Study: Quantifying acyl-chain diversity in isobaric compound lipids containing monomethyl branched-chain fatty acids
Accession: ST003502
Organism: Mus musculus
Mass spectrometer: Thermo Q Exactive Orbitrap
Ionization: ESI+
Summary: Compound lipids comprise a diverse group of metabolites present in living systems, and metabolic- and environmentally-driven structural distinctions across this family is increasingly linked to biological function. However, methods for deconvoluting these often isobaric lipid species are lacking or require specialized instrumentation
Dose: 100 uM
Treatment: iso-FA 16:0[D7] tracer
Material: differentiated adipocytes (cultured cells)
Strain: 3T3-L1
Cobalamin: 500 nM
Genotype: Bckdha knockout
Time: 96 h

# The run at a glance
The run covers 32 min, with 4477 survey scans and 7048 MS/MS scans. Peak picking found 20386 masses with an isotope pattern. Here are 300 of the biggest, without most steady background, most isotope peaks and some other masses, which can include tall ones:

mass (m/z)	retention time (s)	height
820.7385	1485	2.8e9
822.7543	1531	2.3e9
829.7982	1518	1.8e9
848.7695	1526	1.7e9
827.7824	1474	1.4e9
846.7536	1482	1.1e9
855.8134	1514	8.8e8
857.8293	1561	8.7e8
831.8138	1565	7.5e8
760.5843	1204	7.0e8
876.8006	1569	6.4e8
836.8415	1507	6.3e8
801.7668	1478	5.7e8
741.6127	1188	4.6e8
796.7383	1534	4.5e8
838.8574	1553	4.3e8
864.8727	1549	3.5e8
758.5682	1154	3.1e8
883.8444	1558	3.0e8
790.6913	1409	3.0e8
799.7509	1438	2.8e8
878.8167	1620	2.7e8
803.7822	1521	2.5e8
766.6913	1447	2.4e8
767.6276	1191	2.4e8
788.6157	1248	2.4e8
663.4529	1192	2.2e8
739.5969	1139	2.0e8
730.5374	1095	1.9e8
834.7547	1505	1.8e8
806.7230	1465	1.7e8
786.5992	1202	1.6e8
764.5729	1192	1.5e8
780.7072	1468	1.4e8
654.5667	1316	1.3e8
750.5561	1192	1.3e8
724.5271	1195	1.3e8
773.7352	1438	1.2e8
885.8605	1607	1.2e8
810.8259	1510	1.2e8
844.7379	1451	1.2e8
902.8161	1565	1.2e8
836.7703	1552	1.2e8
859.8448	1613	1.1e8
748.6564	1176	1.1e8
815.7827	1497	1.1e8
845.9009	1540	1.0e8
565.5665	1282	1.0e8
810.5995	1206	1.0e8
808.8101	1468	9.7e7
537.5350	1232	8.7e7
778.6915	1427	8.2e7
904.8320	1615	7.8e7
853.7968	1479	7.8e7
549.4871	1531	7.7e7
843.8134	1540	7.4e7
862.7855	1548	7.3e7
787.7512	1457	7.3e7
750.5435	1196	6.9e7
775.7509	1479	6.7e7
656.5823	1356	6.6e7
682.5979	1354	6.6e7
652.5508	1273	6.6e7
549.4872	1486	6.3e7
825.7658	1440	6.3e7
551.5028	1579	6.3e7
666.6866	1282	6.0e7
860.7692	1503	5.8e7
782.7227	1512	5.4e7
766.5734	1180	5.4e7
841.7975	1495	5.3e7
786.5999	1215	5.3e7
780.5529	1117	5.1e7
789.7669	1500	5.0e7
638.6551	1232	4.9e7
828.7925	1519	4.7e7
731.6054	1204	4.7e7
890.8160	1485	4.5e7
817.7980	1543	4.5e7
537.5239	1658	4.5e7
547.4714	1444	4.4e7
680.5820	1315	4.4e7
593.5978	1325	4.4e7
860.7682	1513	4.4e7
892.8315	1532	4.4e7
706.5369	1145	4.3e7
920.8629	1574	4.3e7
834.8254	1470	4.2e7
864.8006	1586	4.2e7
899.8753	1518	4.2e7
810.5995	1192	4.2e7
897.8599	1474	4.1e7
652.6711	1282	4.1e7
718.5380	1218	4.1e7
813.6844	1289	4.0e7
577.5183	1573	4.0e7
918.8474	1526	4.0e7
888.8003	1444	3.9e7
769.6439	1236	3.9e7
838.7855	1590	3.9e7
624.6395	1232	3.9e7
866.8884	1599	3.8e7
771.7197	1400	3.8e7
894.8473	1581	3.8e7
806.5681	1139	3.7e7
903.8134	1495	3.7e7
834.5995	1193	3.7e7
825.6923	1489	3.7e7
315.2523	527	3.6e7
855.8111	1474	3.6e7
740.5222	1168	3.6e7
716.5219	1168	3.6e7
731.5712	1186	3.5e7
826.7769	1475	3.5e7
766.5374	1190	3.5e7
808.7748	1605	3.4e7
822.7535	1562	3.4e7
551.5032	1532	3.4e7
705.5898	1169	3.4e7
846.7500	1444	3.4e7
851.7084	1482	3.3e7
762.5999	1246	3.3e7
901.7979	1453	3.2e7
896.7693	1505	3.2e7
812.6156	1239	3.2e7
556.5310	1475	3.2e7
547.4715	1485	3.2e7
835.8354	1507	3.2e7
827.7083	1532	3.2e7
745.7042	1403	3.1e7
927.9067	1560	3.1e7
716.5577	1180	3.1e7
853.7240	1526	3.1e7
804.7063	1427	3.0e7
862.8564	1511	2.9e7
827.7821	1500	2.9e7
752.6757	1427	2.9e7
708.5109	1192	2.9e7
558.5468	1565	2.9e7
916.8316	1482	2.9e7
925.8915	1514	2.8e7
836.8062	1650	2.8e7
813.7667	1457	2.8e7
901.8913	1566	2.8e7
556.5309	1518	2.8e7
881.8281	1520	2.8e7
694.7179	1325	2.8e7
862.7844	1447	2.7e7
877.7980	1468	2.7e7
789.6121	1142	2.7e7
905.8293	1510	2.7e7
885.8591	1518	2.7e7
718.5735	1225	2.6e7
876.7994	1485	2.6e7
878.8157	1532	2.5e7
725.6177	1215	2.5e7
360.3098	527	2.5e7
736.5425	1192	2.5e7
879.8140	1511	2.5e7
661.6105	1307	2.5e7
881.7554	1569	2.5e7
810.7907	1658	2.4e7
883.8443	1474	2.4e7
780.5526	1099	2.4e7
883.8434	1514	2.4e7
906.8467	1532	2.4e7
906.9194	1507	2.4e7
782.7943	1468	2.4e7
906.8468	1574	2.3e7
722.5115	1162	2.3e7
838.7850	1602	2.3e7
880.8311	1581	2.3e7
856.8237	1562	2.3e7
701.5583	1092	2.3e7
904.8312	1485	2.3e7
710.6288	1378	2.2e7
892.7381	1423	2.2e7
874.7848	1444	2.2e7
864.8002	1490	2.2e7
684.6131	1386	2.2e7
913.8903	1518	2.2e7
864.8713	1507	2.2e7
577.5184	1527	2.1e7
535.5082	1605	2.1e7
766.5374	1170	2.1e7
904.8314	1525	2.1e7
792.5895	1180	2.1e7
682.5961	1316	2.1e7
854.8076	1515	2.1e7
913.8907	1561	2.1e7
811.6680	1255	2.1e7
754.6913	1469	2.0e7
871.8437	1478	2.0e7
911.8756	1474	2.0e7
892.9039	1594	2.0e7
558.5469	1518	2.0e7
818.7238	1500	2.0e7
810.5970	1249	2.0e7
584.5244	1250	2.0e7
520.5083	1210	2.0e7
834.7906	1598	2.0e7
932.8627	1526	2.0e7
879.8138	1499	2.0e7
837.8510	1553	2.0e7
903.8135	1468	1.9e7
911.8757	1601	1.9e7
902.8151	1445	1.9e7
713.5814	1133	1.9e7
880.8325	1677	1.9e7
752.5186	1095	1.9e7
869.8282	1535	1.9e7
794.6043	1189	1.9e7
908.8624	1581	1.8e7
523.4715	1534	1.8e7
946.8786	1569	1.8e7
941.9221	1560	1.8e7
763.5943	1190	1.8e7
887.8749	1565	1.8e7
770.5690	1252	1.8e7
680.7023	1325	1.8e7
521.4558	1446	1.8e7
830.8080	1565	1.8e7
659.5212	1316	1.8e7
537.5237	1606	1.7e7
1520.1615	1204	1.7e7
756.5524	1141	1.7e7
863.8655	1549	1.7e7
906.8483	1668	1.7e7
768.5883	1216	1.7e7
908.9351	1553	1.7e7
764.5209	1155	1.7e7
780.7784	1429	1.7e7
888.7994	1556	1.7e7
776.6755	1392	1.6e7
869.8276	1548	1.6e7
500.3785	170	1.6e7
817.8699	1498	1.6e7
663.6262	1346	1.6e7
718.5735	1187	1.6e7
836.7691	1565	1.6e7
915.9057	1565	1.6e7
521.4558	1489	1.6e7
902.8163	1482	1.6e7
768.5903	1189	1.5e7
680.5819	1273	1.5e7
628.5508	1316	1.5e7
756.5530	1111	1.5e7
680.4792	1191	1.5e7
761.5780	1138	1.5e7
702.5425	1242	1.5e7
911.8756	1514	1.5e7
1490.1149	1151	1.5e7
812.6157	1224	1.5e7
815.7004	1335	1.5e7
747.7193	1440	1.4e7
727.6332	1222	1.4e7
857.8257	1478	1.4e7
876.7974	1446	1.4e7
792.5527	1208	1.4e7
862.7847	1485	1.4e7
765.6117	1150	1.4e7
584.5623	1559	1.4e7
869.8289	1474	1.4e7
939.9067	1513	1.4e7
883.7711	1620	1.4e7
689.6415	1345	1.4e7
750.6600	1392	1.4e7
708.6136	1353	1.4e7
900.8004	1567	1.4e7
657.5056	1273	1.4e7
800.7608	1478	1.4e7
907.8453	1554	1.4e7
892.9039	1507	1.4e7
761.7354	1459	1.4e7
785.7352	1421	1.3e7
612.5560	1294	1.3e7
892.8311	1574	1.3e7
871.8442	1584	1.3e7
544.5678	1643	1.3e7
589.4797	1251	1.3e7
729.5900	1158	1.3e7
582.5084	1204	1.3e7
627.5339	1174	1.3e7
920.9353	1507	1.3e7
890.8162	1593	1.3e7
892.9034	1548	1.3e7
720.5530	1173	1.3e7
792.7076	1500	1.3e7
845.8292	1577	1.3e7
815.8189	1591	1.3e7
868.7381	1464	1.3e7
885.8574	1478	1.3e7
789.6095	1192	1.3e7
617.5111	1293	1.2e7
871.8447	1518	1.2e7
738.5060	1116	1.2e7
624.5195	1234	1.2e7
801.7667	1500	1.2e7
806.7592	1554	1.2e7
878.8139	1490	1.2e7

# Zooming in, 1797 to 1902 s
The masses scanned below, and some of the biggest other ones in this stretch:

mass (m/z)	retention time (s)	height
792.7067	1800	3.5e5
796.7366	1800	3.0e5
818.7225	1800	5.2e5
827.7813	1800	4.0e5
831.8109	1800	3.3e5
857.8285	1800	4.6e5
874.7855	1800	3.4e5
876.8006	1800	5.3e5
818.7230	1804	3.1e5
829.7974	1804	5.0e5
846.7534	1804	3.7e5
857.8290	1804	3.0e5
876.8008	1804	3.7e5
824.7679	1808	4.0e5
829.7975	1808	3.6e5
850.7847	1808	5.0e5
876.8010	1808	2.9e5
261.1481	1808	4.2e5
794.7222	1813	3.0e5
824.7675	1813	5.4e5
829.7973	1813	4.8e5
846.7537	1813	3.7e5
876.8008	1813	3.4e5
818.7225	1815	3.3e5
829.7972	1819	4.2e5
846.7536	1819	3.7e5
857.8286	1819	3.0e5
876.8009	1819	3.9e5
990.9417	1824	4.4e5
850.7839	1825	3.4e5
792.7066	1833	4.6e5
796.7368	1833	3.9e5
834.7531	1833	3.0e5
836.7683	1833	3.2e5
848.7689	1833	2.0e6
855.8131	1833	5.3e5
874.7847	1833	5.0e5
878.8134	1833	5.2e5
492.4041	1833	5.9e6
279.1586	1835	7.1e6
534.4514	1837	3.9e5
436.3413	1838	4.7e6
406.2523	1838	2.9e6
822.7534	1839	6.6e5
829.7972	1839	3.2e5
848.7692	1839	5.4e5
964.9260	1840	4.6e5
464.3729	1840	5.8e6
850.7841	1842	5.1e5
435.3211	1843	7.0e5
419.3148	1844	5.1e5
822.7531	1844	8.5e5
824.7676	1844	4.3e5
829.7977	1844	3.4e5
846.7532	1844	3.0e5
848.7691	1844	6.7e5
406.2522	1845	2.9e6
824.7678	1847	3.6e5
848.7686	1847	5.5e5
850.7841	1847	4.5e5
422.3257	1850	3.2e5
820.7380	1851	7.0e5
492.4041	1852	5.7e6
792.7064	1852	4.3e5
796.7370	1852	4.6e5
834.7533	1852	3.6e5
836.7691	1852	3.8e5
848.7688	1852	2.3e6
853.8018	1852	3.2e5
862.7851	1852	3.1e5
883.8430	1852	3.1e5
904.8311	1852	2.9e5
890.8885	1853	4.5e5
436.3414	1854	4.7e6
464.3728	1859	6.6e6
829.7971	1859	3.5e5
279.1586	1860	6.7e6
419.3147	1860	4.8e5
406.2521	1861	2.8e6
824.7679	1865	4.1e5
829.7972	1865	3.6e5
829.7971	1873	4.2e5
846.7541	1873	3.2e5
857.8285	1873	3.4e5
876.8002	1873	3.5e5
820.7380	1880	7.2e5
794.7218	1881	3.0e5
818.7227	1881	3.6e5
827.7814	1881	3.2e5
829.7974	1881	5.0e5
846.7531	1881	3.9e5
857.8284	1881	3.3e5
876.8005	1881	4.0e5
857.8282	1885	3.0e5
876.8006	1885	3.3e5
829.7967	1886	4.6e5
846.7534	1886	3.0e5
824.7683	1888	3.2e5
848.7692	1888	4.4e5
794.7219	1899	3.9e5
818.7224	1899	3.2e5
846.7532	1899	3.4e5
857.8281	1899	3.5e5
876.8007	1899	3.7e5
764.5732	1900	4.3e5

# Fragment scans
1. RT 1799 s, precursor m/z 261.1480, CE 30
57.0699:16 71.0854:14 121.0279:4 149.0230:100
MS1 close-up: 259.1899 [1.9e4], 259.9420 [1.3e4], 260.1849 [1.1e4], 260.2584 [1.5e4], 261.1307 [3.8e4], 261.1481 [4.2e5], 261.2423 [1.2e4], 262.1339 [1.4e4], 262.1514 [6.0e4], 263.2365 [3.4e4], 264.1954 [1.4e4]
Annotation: Ion formula C16H21O3+; adduct and structure open.
Peaks:
  57.0699: C4H9+
  71.0854: C5H11+ (loss of C11H10O3)
  149.0230: C8H5O3+ (loss of C8H16)

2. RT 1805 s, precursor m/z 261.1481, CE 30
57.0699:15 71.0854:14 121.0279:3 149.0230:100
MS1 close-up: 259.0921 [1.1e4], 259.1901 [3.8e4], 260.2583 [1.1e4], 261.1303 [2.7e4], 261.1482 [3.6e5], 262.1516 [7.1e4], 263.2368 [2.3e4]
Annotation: Ion formula C16H21O3+; adduct and structure open. Class: Benzene and substituted derivatives.
Peaks:
  57.0699: C4H9+
  71.0854: C5H11+ (loss of C11H10O3)
  149.0230: C8H5O3+ (loss of C8H16)

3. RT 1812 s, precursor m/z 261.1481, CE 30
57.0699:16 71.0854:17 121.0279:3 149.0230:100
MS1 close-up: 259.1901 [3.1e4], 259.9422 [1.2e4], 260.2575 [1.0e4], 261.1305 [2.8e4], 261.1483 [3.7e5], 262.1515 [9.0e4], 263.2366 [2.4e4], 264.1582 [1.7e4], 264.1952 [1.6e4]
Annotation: Ion formula C16H21O3+; adduct and structure open. Class: Benzene and substituted derivatives.
Peaks:
  57.0699: C4H9+
  71.0854: C5H11+ (loss of C11H10O3)
  149.0230: C8H5O3+ (loss of C8H16)

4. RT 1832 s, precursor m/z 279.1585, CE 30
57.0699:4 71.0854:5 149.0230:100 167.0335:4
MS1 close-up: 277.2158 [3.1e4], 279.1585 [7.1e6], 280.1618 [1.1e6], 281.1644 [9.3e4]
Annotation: [M+H]+ of C16H22O4; best candidate, uncertain: MEHP, CCCCC(CC)COC(=O)c1ccccc1C(=O)O. Class: Benzene and substituted derivatives.
Peaks:
  57.0699: C4H9+
  71.0854: C5H11+
  149.0230: C8H5O3+ (loss of C8H18O)
  167.0335: C8H7O4+ (loss of C8H16)
Candidates for C16H22O4 [M+H]+, with the chance of each:
  0.67 MEHP, CCCCC(CC)COC(=O)c1ccccc1C(=O)O
  0.04 Octyl hydrogen phthalate, CCCCCCCCOC(=O)c1ccccc1C(=O)O
  0.29 other

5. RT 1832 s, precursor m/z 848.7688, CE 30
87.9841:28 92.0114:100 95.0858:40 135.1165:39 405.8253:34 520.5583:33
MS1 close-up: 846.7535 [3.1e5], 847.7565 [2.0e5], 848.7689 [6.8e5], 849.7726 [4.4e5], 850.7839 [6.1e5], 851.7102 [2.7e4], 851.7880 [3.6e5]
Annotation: Ion formula C53H102NO6+; adduct and structure open. A better scan would help confirm this.

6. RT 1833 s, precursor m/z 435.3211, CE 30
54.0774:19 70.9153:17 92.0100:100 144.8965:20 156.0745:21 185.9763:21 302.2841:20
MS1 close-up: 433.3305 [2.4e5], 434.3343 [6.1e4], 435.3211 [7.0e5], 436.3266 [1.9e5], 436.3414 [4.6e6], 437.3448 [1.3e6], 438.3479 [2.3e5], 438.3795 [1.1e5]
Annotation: Ranked ion formulas (unconfirmed): C25H43N2O4+, score 0.19.

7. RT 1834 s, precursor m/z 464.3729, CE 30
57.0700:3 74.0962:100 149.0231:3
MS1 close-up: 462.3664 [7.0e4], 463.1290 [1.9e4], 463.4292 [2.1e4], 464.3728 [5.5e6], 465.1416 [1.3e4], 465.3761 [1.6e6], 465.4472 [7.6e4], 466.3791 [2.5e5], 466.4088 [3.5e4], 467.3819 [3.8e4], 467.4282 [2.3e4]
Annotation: Tentative composition C28H50NO4+.
Peaks:
  74.0962: C4H12N+

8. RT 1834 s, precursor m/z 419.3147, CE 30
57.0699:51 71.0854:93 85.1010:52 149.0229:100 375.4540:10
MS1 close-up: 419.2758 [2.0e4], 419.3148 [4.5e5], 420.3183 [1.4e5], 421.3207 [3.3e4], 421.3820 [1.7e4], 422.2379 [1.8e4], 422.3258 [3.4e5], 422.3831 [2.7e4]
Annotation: Likely formula C26H42O4 ([M+H]+, ion C26H43O4+). Class: Benzene and substituted derivatives.
Peaks:
  57.0699: C4H9+
  71.0854: C5H11+
  85.1010: C6H13+
  149.0229: C8H5O3+

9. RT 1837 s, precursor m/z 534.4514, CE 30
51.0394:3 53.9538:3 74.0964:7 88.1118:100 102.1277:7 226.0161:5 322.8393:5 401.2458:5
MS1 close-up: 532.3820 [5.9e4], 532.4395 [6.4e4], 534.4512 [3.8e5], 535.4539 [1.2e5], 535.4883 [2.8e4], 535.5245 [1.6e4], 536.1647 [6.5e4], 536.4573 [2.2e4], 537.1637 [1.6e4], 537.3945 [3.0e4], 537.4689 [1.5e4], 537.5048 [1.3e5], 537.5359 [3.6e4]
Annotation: Ranked ion formulas (unconfirmed): C33H60NO4+, score 0.76. Assuming C33H60NO4+: assigned product ions: 102.1277 C6H16N+, 88.1118 C5H14N+, 74.0964 C4H12N+.

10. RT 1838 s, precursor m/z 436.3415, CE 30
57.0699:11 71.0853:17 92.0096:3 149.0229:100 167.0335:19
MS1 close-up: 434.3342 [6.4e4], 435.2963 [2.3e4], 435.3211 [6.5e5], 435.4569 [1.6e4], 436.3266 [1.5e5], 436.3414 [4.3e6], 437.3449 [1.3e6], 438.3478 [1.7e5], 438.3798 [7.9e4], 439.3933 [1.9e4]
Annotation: Likely formula C26H42O4 ([M+NH4]+, ion C26H46NO4+).
Peaks:
  57.0699: C4H9+
  71.0853: C5H11+
  149.0229: C8H5O3+
  167.0335: C8H7O4+
Candidates for C26H42O4 [M+NH4]+, with the chance of each:
  0.11 Dinonyl phthalate, CCCCCCCCCOC(=O)c1ccccc1C(=O)OCCCCCCCCC
  0.05 Octyl decyl phthalate, CCCCCCCCCCOC(=O)c1ccccc1C(=O)OCCCCCCCC
  0.04 1-O-heptyl 2-O-undecyl benzene-1,2-dicarboxylate, CCCCCCCCCCCOC(=O)c1ccccc1C(=O)OCCCCCCC
  0.03 bis(2-ethylheptyl) benzene-1,2-dicarboxylate, CCCCCC(CC)COC(=O)c1ccccc1C(=O)OCC(CC)CCCCC
  0.77 other

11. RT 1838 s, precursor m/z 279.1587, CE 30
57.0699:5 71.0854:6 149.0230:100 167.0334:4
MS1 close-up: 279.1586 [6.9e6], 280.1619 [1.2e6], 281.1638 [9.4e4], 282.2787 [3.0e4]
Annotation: [M+H]+ of C16H22O4; best candidate, uncertain: MEHP, CCCCC(CC)COC(=O)c1ccccc1C(=O)O.
Peaks:
  57.0699: C4H9+
  71.0854: C5H11+
  149.0230: C8H5O3+ (loss of C8H18O)
Candidates for C16H22O4 [M+H]+, with the chance of each:
  0.66 MEHP, CCCCC(CC)COC(=O)c1ccccc1C(=O)O
  0.04 Octyl hydrogen phthalate, CCCCCCCCOC(=O)c1ccccc1C(=O)O
  0.30 other

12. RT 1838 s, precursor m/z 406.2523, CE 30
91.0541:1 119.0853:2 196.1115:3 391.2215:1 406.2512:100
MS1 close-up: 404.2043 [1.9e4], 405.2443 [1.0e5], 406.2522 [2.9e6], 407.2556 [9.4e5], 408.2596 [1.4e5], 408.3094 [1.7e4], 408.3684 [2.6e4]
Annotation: [M+H]+ of C30H31N, probably diAMS, CC(C)(c1ccccc1)c1ccc(Nc2ccc(C(C)(C)c3ccccc3)cc2)cc1. Class: Benzene and substituted derivatives.
Peaks:
  91.0541: C7H7+
  119.0853: C9H11+ from *C(C)(C)c1ccccc1
  196.1115: C14H14N+
  406.2512: C30H32N+ (precursor)
Candidates for C30H31N [M+H]+, with the chance of each:
  0.85 diAMS, CC(C)(c1ccccc1)c1ccc(Nc2ccc(C(C)(C)c3ccccc3)cc2)cc1
  0.15 other

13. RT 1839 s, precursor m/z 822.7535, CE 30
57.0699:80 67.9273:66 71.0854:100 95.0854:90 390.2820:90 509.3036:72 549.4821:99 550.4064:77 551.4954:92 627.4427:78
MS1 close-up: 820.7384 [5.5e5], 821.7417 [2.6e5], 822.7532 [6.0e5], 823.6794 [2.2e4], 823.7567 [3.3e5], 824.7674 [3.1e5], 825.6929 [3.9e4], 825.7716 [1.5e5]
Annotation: Tentative composition C51H100NO6+.

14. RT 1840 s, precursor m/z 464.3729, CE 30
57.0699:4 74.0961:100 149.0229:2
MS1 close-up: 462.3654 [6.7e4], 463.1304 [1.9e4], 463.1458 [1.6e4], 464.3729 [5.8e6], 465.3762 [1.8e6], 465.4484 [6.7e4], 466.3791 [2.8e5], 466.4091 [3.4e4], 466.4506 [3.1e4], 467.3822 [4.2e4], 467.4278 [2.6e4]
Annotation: Tentative composition C28H50NO4+.
Peaks:
  74.0961: C4H12N+

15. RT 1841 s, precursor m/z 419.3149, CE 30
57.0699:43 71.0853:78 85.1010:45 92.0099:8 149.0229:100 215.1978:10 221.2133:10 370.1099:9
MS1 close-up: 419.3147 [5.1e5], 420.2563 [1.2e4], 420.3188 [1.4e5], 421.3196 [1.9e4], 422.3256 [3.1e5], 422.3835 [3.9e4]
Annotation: Likely formula C26H42O4 ([M+H]+, ion C26H43O4+). Class: Benzene and substituted derivatives.
Peaks:
  57.0699: C4H9+
  71.0853: C5H11+
  85.1010: C6H13+
  149.0229: C8H5O3+

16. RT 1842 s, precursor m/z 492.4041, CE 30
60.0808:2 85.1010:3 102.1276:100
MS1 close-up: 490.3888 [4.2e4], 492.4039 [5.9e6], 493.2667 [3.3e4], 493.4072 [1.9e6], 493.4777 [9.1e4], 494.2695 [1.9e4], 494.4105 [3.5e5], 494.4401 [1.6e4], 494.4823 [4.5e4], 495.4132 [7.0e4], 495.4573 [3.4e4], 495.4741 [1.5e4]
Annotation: Tentative composition C30H54NO4+.

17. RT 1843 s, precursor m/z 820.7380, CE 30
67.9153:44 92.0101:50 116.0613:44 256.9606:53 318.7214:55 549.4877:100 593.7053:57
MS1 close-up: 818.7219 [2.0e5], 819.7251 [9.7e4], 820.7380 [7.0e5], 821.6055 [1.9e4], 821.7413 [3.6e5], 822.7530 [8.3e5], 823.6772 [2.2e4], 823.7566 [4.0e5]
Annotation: Tentative composition C51H98NO6+.

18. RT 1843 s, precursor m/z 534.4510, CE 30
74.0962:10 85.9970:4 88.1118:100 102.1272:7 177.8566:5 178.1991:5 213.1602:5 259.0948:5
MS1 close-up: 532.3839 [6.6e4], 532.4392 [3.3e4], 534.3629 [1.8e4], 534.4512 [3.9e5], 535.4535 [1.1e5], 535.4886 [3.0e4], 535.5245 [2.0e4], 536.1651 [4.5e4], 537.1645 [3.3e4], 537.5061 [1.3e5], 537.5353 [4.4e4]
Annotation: Ranked ion formulas (unconfirmed): C33H60NO4+, score 0.88. Assuming C33H60NO4+: assigned ions: 102.1272 C6H16N+, 88.1118 C5H14N+, 74.0962 C4H12N+.

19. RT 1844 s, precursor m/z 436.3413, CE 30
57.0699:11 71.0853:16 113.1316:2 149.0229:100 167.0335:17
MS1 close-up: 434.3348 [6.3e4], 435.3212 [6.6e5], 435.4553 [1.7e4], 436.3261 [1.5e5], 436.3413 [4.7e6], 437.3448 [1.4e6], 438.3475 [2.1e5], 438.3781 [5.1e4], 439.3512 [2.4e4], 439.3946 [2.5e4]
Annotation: Likely formula C26H42O4 ([M+NH4]+, ion C26H46NO4+).
Peaks:
  57.0699: C4H9+
  71.0853: C5H11+
  149.0229: C8H5O3+
  167.0335: C8H7O4+
Candidates for C26H42O4 [M+NH4]+, with the chance of each:
  0.11 Dinonyl phthalate, CCCCCCCCCOC(=O)c1ccccc1C(=O)OCCCCCCCCC
  0.05 Octyl decyl phthalate, CCCCCCCCCCOC(=O)c1ccccc1C(=O)OCCCCCCCC
  0.04 1-O-heptyl 2-O-undecyl benzene-1,2-dicarboxylate, CCCCCCCCCCCOC(=O)c1ccccc1C(=O)OCCCCCCC
  0.03 bis(2-ethylheptyl) benzene-1,2-dicarboxylate, CCCCCC(CC)COC(=O)c1ccccc1C(=O)OCC(CC)CCCCC
  0.77 other

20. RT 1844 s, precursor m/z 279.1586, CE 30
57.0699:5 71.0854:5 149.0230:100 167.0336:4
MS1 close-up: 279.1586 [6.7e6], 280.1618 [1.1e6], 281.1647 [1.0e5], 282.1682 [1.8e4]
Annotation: [M+H]+ of C16H22O4; best candidate, uncertain: MEHP, CCCCC(CC)COC(=O)c1ccccc1C(=O)O. Class: Benzene and substituted derivatives.
Peaks:
  57.0699: C4H9+
  71.0854: C5H11+
  149.0230: C8H5O3+ (loss of C8H18O)
Candidates for C16H22O4 [M+H]+, with the chance of each:
  0.66 MEHP, CCCCC(CC)COC(=O)c1ccccc1C(=O)O
  0.04 Octyl hydrogen phthalate, CCCCCCCCOC(=O)c1ccccc1C(=O)O
  0.30 other

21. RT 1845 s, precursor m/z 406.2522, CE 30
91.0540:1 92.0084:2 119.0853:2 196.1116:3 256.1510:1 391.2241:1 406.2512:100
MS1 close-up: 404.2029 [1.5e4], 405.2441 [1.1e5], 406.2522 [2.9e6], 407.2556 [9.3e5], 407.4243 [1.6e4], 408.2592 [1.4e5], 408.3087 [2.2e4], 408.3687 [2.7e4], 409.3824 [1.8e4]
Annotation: [M+H]+ of C30H31N; best candidate, uncertain: diAMS, CC(C)(c1ccccc1)c1ccc(Nc2ccc(C(C)(C)c3ccccc3)cc2)cc1. Class: Benzene and substituted derivatives.
Peaks:
  91.0540: C7H7+
  119.0853: C9H11+
  196.1116: C14H14N+
  406.2512: C30H32N+ (precursor)
Candidates for C30H31N [M+H]+, with the chance of each:
  0.68 diAMS, CC(C)(c1ccccc1)c1ccc(Nc2ccc(C(C)(C)c3ccccc3)cc2)cc1
  0.32 other

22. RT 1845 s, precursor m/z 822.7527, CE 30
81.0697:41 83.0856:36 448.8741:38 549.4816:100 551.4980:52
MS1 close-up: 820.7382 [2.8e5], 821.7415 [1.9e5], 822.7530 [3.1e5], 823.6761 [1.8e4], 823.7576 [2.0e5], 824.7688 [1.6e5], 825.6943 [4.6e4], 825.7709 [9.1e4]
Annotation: Ion formula C51H100NO6+; adduct and structure open. Some main peaks are unassigned, so the spectrum may be mixed.

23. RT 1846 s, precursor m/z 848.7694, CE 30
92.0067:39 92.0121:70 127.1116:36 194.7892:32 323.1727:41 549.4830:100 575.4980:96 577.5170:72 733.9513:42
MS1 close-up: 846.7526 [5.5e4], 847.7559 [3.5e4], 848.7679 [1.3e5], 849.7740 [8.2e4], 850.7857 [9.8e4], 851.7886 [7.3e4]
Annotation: Ion formula C53H102NO6+; adduct and structure open.

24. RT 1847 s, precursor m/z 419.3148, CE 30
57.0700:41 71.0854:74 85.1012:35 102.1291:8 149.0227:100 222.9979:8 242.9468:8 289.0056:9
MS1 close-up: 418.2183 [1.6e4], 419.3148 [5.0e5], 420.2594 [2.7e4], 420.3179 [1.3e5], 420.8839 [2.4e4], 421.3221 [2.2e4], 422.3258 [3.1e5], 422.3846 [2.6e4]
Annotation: Likely formula C26H42O4 ([M+H]+, ion C26H43O4+). Class: Benzene and substituted derivatives.
Peaks:
  57.0700: C4H9+
  71.0854: C5H11+
  85.1012: C6H13+
  149.0227: C8H5O3+

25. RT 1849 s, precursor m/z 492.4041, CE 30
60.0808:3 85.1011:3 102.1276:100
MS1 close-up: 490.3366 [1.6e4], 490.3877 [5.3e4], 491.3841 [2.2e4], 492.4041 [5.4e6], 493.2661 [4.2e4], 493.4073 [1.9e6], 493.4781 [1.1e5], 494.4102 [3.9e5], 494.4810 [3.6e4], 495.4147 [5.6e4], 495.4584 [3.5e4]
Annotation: Tentative composition C30H54NO4+.

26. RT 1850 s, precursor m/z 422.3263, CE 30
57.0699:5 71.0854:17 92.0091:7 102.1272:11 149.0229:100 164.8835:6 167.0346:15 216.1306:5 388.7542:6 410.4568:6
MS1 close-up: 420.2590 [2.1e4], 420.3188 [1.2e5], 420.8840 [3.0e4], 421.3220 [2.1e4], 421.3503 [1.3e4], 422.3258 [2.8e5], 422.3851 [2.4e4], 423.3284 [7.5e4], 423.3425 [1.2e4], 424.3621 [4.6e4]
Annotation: Low-mass fragments fit 102.1272 C6H16N+, 71.0854 C5H11+, 57.0699 C4H9+.

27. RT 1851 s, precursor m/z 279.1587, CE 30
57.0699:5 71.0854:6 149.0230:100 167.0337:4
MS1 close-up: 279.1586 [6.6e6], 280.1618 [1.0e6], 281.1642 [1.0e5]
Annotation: [M+H]+ of C16H22O4; best candidate, uncertain: MEHP, CCCCC(CC)COC(=O)c1ccccc1C(=O)O. Class: Benzene and substituted derivatives.
Peaks:
  57.0699: C4H9+
  71.0854: C5H11+
  149.0230: C8H5O3+ (loss of C8H18O)
Candidates for C16H22O4 [M+H]+, with the chance of each:
  0.66 MEHP, CCCCC(CC)COC(=O)c1ccccc1C(=O)O
  0.04 Octyl hydrogen phthalate, CCCCCCCCOC(=O)c1ccccc1C(=O)O
  0.30 other

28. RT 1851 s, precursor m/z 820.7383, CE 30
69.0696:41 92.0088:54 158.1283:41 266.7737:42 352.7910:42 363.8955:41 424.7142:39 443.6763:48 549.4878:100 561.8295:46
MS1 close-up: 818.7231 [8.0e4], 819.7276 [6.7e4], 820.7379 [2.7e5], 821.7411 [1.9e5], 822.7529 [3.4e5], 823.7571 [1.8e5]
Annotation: Likely formula C51H94O6 ([M+NH4]+, ion C51H98NO6+). Some main peaks are unassigned, so the spectrum may be mixed.

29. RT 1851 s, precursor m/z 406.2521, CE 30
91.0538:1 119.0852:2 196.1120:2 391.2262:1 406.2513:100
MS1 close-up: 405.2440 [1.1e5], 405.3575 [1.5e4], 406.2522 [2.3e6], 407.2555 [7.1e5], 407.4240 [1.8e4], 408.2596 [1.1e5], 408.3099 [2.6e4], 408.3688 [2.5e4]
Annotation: [M+H]+ of C30H31N; probably diAMS, CC(C)(c1ccccc1)c1ccc(Nc2ccc(C(C)(C)c3ccccc3)cc2)cc1 or a near isomer. Class: Benzene and substituted derivatives.
Peaks:
  91.0538: C7H7+
  119.0852: C9H11+
  196.1120: C14H14N+
  406.2513: C30H32N+ (precursor)
Candidates for C30H31N [M+H]+, with the chance of each:
  0.43 diAMS, CC(C)(c1ccccc1)c1ccc(Nc2ccc(C(C)(C)c3ccccc3)cc2)cc1
  0.57 other

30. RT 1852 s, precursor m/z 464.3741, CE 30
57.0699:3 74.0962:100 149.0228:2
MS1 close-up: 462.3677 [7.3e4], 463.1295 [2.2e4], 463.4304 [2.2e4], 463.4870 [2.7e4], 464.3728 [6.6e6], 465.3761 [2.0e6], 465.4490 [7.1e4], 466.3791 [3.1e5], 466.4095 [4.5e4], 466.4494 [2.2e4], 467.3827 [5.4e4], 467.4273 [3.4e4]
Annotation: Tentative composition C28H50NO4+.
Peaks:
  74.0962: C4H12N+

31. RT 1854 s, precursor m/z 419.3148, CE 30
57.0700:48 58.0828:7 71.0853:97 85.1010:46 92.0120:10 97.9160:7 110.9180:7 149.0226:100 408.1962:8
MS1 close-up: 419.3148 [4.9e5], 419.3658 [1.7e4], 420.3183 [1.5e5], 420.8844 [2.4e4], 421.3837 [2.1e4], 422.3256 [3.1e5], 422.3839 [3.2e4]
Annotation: Likely formula C26H42O4 ([M+H]+, ion C26H43O4+). Class: Benzene and substituted derivatives.
Peaks:
  57.0700: C4H9+
  71.0853: C5H11+
  85.1010: C6H13+
  149.0226: C8H5O3+

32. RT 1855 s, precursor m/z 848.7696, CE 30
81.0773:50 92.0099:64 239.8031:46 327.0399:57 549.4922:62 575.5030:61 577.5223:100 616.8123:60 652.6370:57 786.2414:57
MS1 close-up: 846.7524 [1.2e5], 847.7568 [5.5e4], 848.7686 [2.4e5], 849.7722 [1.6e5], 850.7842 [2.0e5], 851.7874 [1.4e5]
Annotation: Ion formula C53H102NO6+; adduct and structure open.

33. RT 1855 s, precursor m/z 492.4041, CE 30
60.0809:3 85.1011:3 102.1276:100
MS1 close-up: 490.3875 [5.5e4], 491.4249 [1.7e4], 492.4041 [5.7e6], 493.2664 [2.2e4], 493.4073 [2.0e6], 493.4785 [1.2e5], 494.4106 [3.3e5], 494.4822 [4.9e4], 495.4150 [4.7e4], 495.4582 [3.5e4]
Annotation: Tentative composition C30H54NO4+.

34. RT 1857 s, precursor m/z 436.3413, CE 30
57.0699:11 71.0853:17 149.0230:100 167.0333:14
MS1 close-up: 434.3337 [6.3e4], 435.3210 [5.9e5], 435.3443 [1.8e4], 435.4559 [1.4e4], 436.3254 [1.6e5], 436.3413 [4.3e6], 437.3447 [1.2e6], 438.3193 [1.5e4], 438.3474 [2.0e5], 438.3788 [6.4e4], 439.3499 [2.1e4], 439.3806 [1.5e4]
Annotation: Likely formula C26H42O4 ([M+NH4]+, ion C26H46NO4+). Class: Benzene and substituted derivatives.
Peaks:
  57.0699: C4H9+
  71.0853: C5H11+
  149.0230: C8H5O3+
  167.0333: C8H7O4+
Candidates for C26H42O4 [M+NH4]+, with the chance of each:
  0.11 Dinonyl phthalate, CCCCCCCCCOC(=O)c1ccccc1C(=O)OCCCCCCCCC
  0.05 Octyl decyl phthalate, CCCCCCCCCCOC(=O)c1ccccc1C(=O)OCCCCCCCC
  0.04 1-O-heptyl 2-O-undecyl benzene-1,2-dicarboxylate, CCCCCCCCCCCOC(=O)c1ccccc1C(=O)OCCCCCCC
  0.03 bis(2-ethylheptyl) benzene-1,2-dicarboxylate, CCCCCC(CC)COC(=O)c1ccccc1C(=O)OCC(CC)CCCCC
  0.77 other

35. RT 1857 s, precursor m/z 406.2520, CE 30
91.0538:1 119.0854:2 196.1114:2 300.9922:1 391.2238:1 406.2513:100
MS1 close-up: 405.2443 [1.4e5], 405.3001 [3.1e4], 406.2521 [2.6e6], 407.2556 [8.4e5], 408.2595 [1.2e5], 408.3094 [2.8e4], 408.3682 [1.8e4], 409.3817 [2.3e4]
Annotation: [M+H]+ of C30H31N, probably diAMS, CC(C)(c1ccccc1)c1ccc(Nc2ccc(C(C)(C)c3ccccc3)cc2)cc1. Class: Benzene and substituted derivatives.
Peaks:
  91.0538: C7H7+
  119.0854: C9H11+ from *C(C)(C)c1ccccc1
  196.1114: C14H14N+
  406.2513: C30H32N+ (precursor)
Candidates for C30H31N [M+H]+, with the chance of each:
  0.85 diAMS, CC(C)(c1ccccc1)c1ccc(Nc2ccc(C(C)(C)c3ccccc3)cc2)cc1
  0.15 other

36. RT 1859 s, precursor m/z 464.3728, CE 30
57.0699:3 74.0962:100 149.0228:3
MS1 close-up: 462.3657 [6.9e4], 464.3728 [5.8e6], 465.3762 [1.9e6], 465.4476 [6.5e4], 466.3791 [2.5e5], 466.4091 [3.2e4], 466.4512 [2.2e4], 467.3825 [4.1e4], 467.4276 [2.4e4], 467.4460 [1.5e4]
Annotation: Tentative composition C28H50NO4+.
Peaks:
  74.0962: C4H12N+

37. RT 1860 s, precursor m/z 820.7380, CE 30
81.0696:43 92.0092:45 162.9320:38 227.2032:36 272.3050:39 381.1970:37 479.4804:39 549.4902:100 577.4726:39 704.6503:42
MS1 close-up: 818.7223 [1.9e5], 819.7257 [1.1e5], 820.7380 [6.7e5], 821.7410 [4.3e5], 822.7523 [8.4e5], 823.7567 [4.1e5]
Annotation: Tentative composition C51H98NO6+.

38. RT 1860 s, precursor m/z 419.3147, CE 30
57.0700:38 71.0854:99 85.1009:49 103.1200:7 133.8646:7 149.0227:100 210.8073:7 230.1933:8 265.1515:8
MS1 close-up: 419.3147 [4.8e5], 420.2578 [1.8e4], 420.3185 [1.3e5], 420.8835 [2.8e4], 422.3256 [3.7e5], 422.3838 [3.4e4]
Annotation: Likely formula C26H42O4 ([M+H]+, ion C26H43O4+). Class: Benzene and substituted derivatives.
Peaks:
  57.0700: C4H9+
  71.0854: C5H11+
  85.1009: C6H13+
  149.0227: C8H5O3+

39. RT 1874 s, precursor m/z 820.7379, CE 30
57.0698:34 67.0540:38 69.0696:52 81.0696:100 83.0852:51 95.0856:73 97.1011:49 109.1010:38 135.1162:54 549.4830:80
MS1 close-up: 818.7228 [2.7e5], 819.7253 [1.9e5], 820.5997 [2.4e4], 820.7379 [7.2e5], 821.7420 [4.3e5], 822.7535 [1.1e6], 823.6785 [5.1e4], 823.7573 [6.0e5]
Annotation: Tentative composition C51H98NO6+.
Peaks:
  57.0698: C4H9+
  67.0540: C5H7+
  69.0696: C5H9+
  81.0696: C6H9+
  83.0852: C6H11+
  95.0856: C7H11+
  97.1011: C7H13+
  109.1010: C8H13+
  135.1162: C10H15+

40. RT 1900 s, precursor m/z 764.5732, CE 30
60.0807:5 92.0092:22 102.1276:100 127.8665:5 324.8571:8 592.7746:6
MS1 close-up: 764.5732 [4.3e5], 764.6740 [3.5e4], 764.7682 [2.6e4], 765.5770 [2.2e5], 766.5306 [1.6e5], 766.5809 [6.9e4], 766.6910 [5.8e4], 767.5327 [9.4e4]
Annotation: Low-mass fragments fit 102.1276 C6H16N+, 60.0807 C3H10N+.

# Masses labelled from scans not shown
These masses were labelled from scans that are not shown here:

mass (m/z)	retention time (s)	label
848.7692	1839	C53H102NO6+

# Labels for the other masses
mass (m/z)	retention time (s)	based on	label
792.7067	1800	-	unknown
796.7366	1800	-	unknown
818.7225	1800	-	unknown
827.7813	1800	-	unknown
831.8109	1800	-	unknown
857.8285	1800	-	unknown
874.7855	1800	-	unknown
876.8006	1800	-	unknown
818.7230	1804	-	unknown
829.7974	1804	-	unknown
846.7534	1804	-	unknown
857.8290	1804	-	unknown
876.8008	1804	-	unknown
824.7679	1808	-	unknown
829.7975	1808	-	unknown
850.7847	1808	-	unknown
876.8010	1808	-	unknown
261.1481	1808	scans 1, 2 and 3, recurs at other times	C16H21O3+ (perhaps background, or a peak's tail)
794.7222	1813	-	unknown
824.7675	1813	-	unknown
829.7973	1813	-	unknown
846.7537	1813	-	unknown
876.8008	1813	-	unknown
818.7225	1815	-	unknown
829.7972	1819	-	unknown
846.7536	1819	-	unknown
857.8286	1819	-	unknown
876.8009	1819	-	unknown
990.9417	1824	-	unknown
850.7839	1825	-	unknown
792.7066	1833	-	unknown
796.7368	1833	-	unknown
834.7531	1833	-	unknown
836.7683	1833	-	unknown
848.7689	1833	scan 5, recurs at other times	probably C53H102NO6+ (perhaps background, or a peak's tail)
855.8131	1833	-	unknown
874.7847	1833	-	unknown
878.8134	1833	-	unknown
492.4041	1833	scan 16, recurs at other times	tentatively C30H54NO4+ (perhaps background, or a peak's tail)
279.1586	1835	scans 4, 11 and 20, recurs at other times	tentatively MEHP, C16H22O4 [M+H]+, usually a lab contaminant (perhaps background, or a peak's tail)
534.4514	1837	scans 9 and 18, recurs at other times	unknown (perhaps background, or a peak's tail)
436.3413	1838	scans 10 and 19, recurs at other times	probably C26H42O4 [M+NH4]+ (perhaps background, or a peak's tail)
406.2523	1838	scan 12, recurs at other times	likely diAMS, C30H31N [M+H]+, usually a lab contaminant (perhaps background, or a peak's tail)
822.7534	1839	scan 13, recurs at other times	tentatively C51H100NO6+ (perhaps background, or a peak's tail)
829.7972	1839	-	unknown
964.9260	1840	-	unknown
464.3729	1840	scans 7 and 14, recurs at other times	tentatively C28H50NO4+ (perhaps background, or a peak's tail)
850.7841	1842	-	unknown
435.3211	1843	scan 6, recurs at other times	unknown (perhaps background, or a peak's tail)
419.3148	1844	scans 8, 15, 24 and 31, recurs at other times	probably C26H42O4 [M+H]+ (perhaps background, or a peak's tail)
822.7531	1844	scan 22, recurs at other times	probably C51H100NO6+ (the spectrum may be mixed) (perhaps background, or a peak's tail)
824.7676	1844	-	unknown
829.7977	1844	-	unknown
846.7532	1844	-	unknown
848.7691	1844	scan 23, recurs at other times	probably C53H102NO6+ (perhaps background, or a peak's tail)
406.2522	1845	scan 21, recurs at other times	tentatively diAMS, C30H31N [M+H]+, usually a lab contaminant (perhaps background, or a peak's tail)
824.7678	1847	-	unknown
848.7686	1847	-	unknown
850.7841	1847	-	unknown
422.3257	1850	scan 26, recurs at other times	unknown (perhaps background, or a peak's tail)
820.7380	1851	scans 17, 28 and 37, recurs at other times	probably C51H94O6 [M+NH4]+ (the spectrum may be mixed) (perhaps background, or a peak's tail)
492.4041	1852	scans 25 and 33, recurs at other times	tentatively C30H54NO4+ (perhaps background, or a peak's tail)
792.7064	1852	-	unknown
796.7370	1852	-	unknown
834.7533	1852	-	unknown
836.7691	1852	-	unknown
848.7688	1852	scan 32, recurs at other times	probably C53H102NO6+ (perhaps background, or a peak's tail)
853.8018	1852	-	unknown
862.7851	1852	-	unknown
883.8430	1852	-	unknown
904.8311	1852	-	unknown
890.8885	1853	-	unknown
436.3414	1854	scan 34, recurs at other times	probably C26H42O4 [M+NH4]+ (perhaps background, or a peak's tail)
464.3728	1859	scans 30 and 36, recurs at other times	tentatively C28H50NO4+ (perhaps background, or a peak's tail)
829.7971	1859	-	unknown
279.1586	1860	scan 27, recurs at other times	tentatively MEHP, C16H22O4 [M+H]+, usually a lab contaminant (perhaps background, or a peak's tail)
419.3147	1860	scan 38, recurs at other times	probably C26H42O4 [M+H]+ (perhaps background, or a peak's tail)
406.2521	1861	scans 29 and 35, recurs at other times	likely diAMS or an isomer, C30H31N [M+H]+, usually a lab contaminant (perhaps background, or a peak's tail)
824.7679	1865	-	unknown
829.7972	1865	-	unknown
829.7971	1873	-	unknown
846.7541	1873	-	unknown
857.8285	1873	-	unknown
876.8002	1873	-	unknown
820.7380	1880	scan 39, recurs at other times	tentatively C51H98NO6+ (perhaps background, or a peak's tail)
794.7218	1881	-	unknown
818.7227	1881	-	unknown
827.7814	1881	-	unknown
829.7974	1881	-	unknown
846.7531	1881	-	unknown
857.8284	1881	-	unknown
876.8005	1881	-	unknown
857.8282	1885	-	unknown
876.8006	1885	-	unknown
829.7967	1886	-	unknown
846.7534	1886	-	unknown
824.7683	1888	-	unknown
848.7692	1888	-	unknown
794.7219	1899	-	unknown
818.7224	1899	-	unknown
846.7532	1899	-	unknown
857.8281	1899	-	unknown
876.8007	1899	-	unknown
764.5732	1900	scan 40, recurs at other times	unknown (perhaps background, or a peak's tail)